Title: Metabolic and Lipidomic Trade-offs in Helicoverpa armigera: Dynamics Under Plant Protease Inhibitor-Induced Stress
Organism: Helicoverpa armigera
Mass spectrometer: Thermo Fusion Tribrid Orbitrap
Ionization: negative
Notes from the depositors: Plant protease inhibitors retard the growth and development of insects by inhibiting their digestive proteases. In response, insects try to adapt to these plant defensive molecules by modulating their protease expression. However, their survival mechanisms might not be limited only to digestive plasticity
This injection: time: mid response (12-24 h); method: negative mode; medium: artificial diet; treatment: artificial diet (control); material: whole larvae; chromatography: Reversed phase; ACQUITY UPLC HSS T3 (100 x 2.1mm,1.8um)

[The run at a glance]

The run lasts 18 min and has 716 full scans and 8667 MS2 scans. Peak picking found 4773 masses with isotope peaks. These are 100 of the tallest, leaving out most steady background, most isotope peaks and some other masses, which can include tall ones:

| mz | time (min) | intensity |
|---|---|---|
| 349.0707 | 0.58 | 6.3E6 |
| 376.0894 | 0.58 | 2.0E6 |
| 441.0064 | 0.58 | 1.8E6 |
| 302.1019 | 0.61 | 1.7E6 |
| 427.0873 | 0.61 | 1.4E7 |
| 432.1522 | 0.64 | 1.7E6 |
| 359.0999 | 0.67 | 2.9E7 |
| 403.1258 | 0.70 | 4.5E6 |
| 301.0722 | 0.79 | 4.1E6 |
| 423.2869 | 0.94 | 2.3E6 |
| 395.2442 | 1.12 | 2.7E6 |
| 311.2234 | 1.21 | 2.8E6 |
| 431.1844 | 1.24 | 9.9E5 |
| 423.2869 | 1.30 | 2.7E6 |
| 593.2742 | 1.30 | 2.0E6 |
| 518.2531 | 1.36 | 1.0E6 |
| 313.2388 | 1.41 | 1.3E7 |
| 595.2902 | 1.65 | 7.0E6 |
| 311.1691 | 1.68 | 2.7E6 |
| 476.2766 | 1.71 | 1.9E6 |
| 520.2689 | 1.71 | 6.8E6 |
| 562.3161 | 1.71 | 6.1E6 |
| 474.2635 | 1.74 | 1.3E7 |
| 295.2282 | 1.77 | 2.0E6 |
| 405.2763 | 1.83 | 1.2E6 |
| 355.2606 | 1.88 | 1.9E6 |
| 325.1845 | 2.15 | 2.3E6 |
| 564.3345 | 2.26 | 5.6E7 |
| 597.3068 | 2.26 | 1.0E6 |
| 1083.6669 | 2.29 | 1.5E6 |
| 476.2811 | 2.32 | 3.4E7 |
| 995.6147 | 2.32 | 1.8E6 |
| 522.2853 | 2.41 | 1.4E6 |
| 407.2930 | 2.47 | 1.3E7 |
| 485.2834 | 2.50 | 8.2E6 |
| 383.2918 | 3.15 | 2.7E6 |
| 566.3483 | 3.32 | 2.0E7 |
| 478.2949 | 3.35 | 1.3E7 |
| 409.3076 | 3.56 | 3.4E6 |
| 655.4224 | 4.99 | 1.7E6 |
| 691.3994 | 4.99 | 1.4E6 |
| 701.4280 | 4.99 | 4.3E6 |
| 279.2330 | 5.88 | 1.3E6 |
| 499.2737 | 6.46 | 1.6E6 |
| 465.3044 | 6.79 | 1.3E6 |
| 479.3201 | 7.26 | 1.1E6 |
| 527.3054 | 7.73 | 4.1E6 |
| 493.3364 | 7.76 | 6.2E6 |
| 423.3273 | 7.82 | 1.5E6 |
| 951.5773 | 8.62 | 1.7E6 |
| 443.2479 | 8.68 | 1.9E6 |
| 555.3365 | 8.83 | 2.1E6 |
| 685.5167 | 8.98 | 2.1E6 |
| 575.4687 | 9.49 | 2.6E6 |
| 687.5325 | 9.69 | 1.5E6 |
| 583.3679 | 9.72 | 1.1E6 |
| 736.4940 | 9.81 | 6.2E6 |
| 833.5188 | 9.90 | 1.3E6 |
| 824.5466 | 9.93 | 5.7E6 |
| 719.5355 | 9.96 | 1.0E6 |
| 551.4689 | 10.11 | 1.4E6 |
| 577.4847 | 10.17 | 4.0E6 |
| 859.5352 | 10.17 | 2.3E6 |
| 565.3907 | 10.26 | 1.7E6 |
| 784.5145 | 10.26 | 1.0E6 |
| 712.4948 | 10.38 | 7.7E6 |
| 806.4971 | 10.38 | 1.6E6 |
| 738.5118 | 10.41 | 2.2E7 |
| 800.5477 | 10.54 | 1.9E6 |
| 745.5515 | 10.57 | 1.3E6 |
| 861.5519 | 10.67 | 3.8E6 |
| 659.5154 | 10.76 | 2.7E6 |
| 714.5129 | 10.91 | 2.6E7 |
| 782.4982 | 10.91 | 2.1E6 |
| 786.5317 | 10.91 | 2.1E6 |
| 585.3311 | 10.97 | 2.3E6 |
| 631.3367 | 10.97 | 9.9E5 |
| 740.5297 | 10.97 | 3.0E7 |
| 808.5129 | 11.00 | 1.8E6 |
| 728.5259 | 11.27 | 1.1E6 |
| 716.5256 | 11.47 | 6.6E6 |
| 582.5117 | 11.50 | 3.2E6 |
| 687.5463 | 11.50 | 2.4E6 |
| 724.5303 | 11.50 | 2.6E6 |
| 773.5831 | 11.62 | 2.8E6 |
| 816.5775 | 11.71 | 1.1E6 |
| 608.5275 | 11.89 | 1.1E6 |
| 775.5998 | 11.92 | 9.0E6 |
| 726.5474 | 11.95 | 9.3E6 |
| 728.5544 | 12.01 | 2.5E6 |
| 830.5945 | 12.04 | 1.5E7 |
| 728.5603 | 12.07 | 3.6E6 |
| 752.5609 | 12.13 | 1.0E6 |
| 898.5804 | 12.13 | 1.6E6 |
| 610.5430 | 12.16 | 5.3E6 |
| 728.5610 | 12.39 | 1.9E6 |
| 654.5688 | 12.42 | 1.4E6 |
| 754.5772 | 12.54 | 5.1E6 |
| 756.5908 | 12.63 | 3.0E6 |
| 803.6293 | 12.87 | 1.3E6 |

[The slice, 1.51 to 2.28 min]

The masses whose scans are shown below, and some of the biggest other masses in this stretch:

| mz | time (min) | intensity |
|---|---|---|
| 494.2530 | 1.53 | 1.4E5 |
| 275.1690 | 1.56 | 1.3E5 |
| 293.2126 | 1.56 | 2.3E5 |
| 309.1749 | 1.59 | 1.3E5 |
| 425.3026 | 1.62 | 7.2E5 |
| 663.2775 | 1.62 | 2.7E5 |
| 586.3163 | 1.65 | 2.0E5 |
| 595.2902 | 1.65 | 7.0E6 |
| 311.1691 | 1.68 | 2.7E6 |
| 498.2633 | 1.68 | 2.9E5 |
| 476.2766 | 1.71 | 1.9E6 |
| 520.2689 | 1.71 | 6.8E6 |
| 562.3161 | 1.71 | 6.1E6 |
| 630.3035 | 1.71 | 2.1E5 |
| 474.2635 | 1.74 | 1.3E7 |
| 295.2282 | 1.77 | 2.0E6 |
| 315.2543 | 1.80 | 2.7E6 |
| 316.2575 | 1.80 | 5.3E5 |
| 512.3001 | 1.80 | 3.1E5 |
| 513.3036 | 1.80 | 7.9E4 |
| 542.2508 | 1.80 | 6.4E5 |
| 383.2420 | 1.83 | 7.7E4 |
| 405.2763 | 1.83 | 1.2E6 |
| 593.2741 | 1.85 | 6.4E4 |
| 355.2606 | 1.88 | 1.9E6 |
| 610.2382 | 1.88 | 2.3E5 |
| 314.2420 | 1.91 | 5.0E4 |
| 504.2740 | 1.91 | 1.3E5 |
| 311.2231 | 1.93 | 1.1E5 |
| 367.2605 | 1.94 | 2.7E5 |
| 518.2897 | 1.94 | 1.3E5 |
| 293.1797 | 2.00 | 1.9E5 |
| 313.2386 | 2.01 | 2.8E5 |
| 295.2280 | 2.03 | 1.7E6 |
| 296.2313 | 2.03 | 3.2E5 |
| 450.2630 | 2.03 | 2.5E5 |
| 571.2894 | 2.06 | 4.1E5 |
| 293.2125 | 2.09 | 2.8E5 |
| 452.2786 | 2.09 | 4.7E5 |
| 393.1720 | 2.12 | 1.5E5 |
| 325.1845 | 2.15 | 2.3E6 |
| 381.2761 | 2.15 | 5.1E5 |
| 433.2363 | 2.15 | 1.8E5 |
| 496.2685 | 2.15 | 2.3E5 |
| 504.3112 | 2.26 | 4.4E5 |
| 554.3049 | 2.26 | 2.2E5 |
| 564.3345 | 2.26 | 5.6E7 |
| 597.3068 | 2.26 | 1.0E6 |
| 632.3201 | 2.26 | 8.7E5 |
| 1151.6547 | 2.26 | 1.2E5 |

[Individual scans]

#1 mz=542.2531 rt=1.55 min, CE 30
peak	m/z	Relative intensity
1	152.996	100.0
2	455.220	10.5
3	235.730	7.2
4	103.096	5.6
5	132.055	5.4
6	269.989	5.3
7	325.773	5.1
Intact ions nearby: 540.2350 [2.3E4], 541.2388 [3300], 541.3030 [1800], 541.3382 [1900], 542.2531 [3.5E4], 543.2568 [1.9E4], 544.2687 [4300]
Tentatively the lipid LPS 20:5 (C26H42NO9P, [M-H]-). Confidence 0.57.
Peak assignments:
  152.996 C3H6O5P-
  455.220 C23H36O7P- (loss of C3H5NO2)

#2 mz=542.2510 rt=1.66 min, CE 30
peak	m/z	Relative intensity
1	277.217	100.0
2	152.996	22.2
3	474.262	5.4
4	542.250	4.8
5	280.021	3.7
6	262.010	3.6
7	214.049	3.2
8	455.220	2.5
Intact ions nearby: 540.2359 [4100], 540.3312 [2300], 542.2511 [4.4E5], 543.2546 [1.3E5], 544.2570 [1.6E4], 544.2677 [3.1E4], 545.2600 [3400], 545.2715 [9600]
Likely the lipid LPE 18:3 (C23H42NO7P, [M-H+HCOONa]-). Another ion of the same compound would help confirm this. Confidence 0.81.
Peak assignments:
  277.217 C18H29O2-
  542.250 precursor

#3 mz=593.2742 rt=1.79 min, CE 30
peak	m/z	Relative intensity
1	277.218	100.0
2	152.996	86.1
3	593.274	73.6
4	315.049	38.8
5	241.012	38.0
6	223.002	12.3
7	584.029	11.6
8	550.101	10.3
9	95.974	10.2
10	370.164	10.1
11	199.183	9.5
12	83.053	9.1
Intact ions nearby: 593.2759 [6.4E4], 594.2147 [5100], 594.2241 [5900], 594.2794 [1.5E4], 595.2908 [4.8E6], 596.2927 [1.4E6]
[M-H]- of LPI 18:3, C27H47O12P (rule-based lipid annotation). The chain is known only by its carbons and double bonds.
Peak assignments:
  152.996 C3H6O5P-
  223.002 C6H8O7P-
  241.012 C6H10O8P-
  277.218 C18H29O2-
  315.049 C9H16O10P-
  370.164 C18H26O8-•
  593.274 precursor

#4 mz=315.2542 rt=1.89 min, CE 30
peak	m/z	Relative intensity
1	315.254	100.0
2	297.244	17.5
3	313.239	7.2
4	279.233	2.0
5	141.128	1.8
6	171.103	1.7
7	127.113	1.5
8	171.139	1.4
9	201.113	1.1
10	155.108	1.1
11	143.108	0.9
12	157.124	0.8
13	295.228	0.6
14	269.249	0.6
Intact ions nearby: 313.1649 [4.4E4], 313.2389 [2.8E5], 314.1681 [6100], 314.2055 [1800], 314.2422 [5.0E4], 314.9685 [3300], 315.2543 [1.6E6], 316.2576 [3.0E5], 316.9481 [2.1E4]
Composition C18H35O4-; not identified further. Confidence 1.00. Class: Fatty Acyls.
Peak assignments:
  127.113 C8H15O-
  141.128 C9H17O-
  143.108 C8H15O2-
  155.108 C9H15O2-
  157.124 C9H17O2-
  171.103 C9H15O3-
  171.139 C10H19O2-
  201.113 C10H17O4-
  279.233 C18H31O2- (loss of 2 H2O)
  297.244 C18H33O3- (loss of H2O)
  315.254 precursor

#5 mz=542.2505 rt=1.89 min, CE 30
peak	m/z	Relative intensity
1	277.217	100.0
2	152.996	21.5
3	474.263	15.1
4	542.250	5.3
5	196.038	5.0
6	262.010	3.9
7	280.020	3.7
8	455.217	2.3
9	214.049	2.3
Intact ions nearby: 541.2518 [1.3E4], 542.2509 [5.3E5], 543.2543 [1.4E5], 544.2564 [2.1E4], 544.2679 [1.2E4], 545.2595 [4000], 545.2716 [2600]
Likely the lipid LPE 18:3 (C23H42NO7P, [M-H+HCOONa]-). Another ion of the same compound would help confirm this. Confidence 0.81.
Peak assignments:
  277.217 C18H29O2-
  542.250 precursor

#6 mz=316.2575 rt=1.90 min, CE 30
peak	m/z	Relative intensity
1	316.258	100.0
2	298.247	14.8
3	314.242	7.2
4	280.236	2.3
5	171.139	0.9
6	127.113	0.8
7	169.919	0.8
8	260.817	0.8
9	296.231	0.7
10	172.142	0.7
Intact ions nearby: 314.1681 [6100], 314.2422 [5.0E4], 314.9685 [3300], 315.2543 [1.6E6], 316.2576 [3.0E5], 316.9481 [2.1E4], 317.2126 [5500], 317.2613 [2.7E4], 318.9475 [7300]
Composition C18H35O4-; not identified further. The selected precursor is its M+1 isotope peak.

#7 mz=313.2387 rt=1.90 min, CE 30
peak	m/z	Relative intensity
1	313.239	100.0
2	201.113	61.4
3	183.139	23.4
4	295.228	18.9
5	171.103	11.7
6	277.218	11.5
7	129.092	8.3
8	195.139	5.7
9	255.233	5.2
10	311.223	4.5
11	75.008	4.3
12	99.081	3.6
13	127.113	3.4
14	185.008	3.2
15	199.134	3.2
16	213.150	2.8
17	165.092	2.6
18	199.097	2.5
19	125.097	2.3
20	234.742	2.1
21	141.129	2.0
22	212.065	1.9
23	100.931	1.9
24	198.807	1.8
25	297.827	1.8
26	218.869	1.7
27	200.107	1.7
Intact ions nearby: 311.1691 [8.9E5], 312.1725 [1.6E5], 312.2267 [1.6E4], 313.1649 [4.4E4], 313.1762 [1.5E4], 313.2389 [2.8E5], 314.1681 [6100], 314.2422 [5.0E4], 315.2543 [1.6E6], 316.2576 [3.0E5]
C18H33O4-; most likely C18H34O4 as [M-H]-. No structure assigned. Confidence 0.99. Class: Fatty Acyls.
Peak assignments:
  75.008 C2H3O3-
  99.081 C6H11O-
  127.113 C8H15O-
  129.092 C7H13O2-
  165.092 C10H13O2-
  171.103 C9H15O3-
  183.139 C11H19O2-
  195.139 C12H19O2-
  199.097 C10H15O4-
  199.134 C11H19O3-
  201.113 C10H17O4-
  213.150 C12H21O3-
  255.233 C16H31O2- (loss of C2H2O2)
  277.218 C18H29O2- (loss of 2 H2O)
  295.228 C18H31O3- (loss of H2O)
  313.239 precursor

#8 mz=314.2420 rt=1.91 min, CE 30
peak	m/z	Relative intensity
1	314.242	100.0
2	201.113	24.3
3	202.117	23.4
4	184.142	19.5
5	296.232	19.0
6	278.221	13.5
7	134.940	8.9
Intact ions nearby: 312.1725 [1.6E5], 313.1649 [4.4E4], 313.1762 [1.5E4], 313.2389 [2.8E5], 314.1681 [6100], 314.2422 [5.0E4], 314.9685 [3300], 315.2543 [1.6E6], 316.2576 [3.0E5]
Composition C18H33O4-; not identified further. The selected precursor is its M+1 isotope peak.

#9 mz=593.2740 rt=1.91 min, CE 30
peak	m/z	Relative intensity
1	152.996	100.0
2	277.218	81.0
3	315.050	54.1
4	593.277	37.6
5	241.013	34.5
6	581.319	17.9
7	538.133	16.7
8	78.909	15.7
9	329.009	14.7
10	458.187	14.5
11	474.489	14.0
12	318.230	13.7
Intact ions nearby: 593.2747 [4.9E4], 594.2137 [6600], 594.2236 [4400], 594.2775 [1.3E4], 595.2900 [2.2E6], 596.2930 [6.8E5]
Level 3: LPI 18:3 | C27H47O12P | [M-H]-. Double-bond position and branching are not determined.
Peak assignments:
  152.996 C3H6O5P-
  241.013 C6H10O8P-
  277.218 C18H29O2-
  458.187 C25H31O6P-•
  593.277 precursor

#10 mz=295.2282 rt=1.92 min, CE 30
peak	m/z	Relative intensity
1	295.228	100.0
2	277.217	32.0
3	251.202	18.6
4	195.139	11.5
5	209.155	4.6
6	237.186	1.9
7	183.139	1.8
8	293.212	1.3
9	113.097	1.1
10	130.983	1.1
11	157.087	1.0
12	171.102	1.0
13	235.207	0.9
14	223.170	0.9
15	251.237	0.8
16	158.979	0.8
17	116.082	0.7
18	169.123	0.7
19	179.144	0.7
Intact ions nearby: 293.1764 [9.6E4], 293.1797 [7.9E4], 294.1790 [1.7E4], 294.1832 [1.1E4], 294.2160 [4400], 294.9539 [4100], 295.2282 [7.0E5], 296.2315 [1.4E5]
Composition C18H31O3-; not identified further. Confidence 1.00. Class: Fatty Acyls.
Peak assignments:
  183.139 C11H19O2-
  195.139 C12H19O2-
  209.155 C13H21O2- (loss of C5H10O)
  237.186 C15H25O2- (loss of C3H6O)
  251.202 C16H27O2- (loss of C2H4O)
  277.217 C18H29O2- (loss of H2O)
  295.228 precursor

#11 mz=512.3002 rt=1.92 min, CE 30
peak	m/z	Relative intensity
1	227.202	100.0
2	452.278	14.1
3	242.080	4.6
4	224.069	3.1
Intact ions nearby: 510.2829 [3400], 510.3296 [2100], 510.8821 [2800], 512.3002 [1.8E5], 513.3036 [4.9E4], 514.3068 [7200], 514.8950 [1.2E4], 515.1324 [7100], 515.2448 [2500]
LPC 14:0, C22H46NO7P, [M+HCOO]-; lysophosphatidylcholine by its class-specific fragments. The spectrum gives chain length, not branching or attachment site.
Peak assignments:
  227.202 C14H27O2-
  242.080 C7H17NO6P-
  452.278 C21H43NO7P- (loss of C2H4O2)

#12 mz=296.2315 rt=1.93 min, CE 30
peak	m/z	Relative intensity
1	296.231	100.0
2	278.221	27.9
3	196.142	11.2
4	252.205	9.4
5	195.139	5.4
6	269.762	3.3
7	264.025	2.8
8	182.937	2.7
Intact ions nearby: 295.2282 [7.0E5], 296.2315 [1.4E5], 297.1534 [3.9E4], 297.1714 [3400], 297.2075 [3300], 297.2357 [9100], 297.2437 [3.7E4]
Composition C18H31O3-; not identified further. The selected precursor is its M+1 isotope peak.

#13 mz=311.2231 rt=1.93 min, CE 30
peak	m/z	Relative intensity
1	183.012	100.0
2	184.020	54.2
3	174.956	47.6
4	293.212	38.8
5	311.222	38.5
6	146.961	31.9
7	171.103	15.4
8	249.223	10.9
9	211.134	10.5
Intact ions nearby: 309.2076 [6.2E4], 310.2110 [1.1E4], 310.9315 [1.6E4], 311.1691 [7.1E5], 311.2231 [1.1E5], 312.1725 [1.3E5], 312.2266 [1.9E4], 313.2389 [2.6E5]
Composition C18H31O4-; not identified further. The spectrum may be mixed.

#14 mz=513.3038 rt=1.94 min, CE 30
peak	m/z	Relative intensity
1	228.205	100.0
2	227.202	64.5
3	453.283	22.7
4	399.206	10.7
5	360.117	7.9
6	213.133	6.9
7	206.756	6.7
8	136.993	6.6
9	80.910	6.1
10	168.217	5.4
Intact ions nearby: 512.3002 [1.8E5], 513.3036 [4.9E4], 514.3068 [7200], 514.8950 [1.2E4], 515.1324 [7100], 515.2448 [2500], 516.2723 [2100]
Composition C23H47NO9P-; not identified further. The selected precursor is its M+1 isotope peak.

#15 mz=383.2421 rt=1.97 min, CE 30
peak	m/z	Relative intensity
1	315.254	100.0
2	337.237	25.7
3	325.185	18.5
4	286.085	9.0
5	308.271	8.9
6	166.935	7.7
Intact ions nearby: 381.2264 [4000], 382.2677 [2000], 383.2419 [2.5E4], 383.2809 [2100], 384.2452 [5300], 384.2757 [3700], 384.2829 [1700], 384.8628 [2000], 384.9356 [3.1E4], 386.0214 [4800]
Composition C19H36NaO6-; not identified further. Confidence 0.98. Class: Fatty Acyls. Another ion of the same compound would help confirm this.
Peak assignments:
  315.254 C18H35O4- (loss of CHNaO2)
  337.237 C18H34NaO4- (loss of CH2O2)

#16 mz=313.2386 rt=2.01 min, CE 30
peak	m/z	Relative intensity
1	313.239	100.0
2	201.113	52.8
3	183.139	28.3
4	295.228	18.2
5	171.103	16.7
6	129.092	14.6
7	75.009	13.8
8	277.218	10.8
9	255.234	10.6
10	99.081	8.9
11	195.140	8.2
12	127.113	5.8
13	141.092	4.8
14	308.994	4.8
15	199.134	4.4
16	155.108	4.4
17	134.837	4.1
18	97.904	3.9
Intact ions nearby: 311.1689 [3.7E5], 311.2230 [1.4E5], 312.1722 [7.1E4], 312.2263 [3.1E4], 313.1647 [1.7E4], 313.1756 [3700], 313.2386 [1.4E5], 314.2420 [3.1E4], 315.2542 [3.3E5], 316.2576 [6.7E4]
C18H33O4-; most likely C18H34O4 as [M-H]-. No structure assigned. Confidence 0.97. Class: Fatty Acyls.
Peak assignments:
  75.009 C2H3O3-
  99.081 C6H11O-
  127.113 C8H15O-
  129.092 C7H13O2-
  141.092 C8H13O2-
  155.108 C9H15O2-
  171.103 C9H15O3-
  183.139 C11H19O2-
  195.140 C12H19O2-
  199.134 C11H19O3-
  201.113 C10H17O4-
  255.234 C16H31O2- (loss of C2H2O2)
  277.218 C18H29O2- (loss of 2 H2O)
  295.228 C18H31O3- (loss of H2O)
  313.239 precursor

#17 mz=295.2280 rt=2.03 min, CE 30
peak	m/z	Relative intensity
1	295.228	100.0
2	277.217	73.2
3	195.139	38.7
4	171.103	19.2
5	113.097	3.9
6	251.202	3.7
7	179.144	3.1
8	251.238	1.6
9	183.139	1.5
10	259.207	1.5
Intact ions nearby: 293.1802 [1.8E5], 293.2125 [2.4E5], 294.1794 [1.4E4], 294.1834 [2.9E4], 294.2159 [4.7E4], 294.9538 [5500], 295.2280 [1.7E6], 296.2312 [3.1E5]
Composition C18H31O3-; not identified further. Confidence 1.00. Class: Fatty Acyls.
Peak assignments:
  113.097 C7H13O-
  171.103 C9H15O3-
  179.144 C12H19O-
  195.139 C12H19O2-
  251.202 C16H27O2- (loss of C2H4O)
  277.217 C18H29O2- (loss of H2O)
  295.228 precursor

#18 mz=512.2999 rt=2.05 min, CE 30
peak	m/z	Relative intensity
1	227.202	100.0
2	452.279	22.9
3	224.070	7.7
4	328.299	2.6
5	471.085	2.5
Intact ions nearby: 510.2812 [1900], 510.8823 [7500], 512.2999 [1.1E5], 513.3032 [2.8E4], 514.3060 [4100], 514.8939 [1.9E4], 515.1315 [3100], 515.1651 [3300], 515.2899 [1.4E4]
Fragments are those of a lysophosphatidylcholine. Mass fits LPC 14:0, C22H46NO7P, as [M+HCOO]-. Branching and the place of the chain on the backbone are not determined.
Peak assignments:
  224.070 C7H15NO5P-
  227.202 C14H27O2-
  452.279 C21H43NO7P- (loss of C2H4O2)

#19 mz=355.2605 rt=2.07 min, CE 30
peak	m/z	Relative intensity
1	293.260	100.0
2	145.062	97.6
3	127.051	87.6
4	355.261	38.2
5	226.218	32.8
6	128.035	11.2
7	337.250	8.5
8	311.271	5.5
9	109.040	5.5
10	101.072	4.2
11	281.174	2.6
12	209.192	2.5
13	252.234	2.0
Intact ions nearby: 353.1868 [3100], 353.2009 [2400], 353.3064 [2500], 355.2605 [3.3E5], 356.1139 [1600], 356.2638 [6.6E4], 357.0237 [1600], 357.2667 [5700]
Composition C19H35N2O4-; not identified further. Confidence 1.00. Class: Carboxylic acids and derivatives.
Peak assignments:
  101.072 C4H9N2O-
  109.040 C5H5N2O-
  127.051 C5H7N2O2-
  128.035 C5H6NO3-
  145.062 C5H9N2O3-
  226.218 C14H28NO-
  293.260 C18H33N2O- (loss of CH2O3)
  311.271 C18H35N2O2- (loss of CO2)
  337.250 C19H33N2O3- (loss of H2O)
  355.261 precursor

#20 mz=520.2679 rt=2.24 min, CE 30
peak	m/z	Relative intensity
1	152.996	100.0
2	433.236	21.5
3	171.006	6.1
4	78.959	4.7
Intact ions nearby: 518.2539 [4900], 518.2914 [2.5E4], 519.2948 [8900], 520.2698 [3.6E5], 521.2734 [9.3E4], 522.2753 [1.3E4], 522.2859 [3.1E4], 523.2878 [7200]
This mass peaks at the same time as that of scan 2, and the two masses fit one molecule, C23H42NO7P, as [M-H+HCOONa]- there and [M+HCOO]- here. From this scan alone: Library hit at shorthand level: LPS 18:2 | C24H44NO9P | [M-H]-. The chain is known only by its carbons and double bonds. (lysophosphatidylserine).
Peak assignments:
  78.959 O3P-
  152.996 C3H6O5P-
  171.006 C3H8O6P-
  433.236 C21H38O7P- (loss of C3H5NO2)

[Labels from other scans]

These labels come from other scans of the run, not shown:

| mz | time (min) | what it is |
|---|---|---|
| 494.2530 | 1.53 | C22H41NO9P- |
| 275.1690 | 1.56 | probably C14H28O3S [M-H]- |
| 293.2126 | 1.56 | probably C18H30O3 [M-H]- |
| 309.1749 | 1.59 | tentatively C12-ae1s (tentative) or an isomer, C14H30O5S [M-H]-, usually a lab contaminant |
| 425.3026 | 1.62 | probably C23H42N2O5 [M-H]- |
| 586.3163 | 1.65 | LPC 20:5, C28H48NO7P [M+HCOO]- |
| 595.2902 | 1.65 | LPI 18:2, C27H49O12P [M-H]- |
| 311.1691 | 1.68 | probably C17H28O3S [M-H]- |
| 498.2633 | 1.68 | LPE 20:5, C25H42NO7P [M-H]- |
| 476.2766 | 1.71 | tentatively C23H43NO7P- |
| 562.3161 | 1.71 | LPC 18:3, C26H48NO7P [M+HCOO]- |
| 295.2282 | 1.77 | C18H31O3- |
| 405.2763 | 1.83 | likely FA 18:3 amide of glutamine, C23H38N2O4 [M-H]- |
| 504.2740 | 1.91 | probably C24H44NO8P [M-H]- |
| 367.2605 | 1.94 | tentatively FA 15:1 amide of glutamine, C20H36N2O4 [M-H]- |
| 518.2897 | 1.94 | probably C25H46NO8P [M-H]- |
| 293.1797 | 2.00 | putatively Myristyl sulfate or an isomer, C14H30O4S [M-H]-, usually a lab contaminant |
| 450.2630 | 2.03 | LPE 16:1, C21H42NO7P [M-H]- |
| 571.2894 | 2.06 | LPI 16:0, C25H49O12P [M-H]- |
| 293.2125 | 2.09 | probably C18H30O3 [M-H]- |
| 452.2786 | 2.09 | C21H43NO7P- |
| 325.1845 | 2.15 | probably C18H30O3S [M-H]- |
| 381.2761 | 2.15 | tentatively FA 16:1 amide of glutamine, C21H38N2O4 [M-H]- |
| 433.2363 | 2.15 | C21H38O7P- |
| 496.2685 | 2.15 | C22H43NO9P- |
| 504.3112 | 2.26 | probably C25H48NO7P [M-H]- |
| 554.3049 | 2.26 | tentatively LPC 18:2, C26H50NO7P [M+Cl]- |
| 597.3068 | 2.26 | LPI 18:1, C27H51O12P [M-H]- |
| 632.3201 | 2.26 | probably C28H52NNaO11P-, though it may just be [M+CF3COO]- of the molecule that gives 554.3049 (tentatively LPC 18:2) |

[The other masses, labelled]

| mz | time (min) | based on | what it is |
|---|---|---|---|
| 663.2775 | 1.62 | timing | probably [M-H+HCOONa]- of the molecule that gives 595.2902 (LPI 18:2) |
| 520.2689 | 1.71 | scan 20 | putatively LPS 18:2, C24H44NO9P [M-H]- |
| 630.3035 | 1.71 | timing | probably [M+HCOO+HCOONa]- of the molecule that gives 562.3161 (LPC 18:3) |
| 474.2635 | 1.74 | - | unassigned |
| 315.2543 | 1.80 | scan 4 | C18H35O4- |
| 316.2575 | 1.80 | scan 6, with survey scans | probably an isotope peak of 315.2543 |
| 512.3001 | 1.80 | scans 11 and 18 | LPC 14:0, C22H46NO7P [M+HCOO]- |
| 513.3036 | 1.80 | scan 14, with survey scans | probably an isotope peak of 512.3001 |
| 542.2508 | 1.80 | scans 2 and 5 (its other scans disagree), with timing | likely LPE 18:3, C23H42NO7P [M-H+HCOONa]-, though it may just be [M+Na-2H]- of the molecule that gives 520.2689 (putatively LPS 18:2) |
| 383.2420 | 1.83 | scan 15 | probably C19H36NaO6- |
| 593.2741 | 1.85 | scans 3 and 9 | LPI 18:3, C27H47O12P [M-H]- |
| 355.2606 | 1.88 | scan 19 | C19H35N2O4- |
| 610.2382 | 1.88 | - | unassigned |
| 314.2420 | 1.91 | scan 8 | perhaps an isotope peak of C18H33O4- |
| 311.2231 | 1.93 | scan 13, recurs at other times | probably C18H31O4- (the spectrum may be mixed) (perhaps background, or a peak's tail) |
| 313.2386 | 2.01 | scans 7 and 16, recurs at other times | probably C18H34O4 [M-H]- (perhaps background, or a peak's tail) |
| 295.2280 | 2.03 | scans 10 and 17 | C18H31O3- |
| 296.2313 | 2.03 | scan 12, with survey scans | probably an isotope peak of 295.2280 |
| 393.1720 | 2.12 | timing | probably [M-H+HCOONa]- of the molecule that gives 325.1845 (C18H30O3S) |
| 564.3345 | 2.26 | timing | probably [M+HCOO]- of the molecule that gives 554.3049 (tentatively LPC 18:2) |
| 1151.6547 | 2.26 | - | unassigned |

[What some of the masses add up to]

- At 1.65 min, 2 masses probably come from one molecule, LPI 18:2 (C27H49O12P): 595.2902 [M-H]- and 663.2775 [M-H+HCOONa]-.
- At 1.71 min, 2 masses probably come from one molecule, LPC 18:3 (C26H48NO7P): 562.3161 [M+HCOO]- and 630.3035 [M+HCOO+HCOONa]-.
- At 2.15 min, 2 masses probably come from one molecule, C18H30O3S: 325.1845 [M-H]- and 393.1720 [M-H+HCOONa]-.
- At 2.26 min, 2 masses probably come from one molecule, tentatively LPC 18:2 (C26H50NO7P): 554.3049 [M+Cl]- and 564.3345 [M+HCOO]-.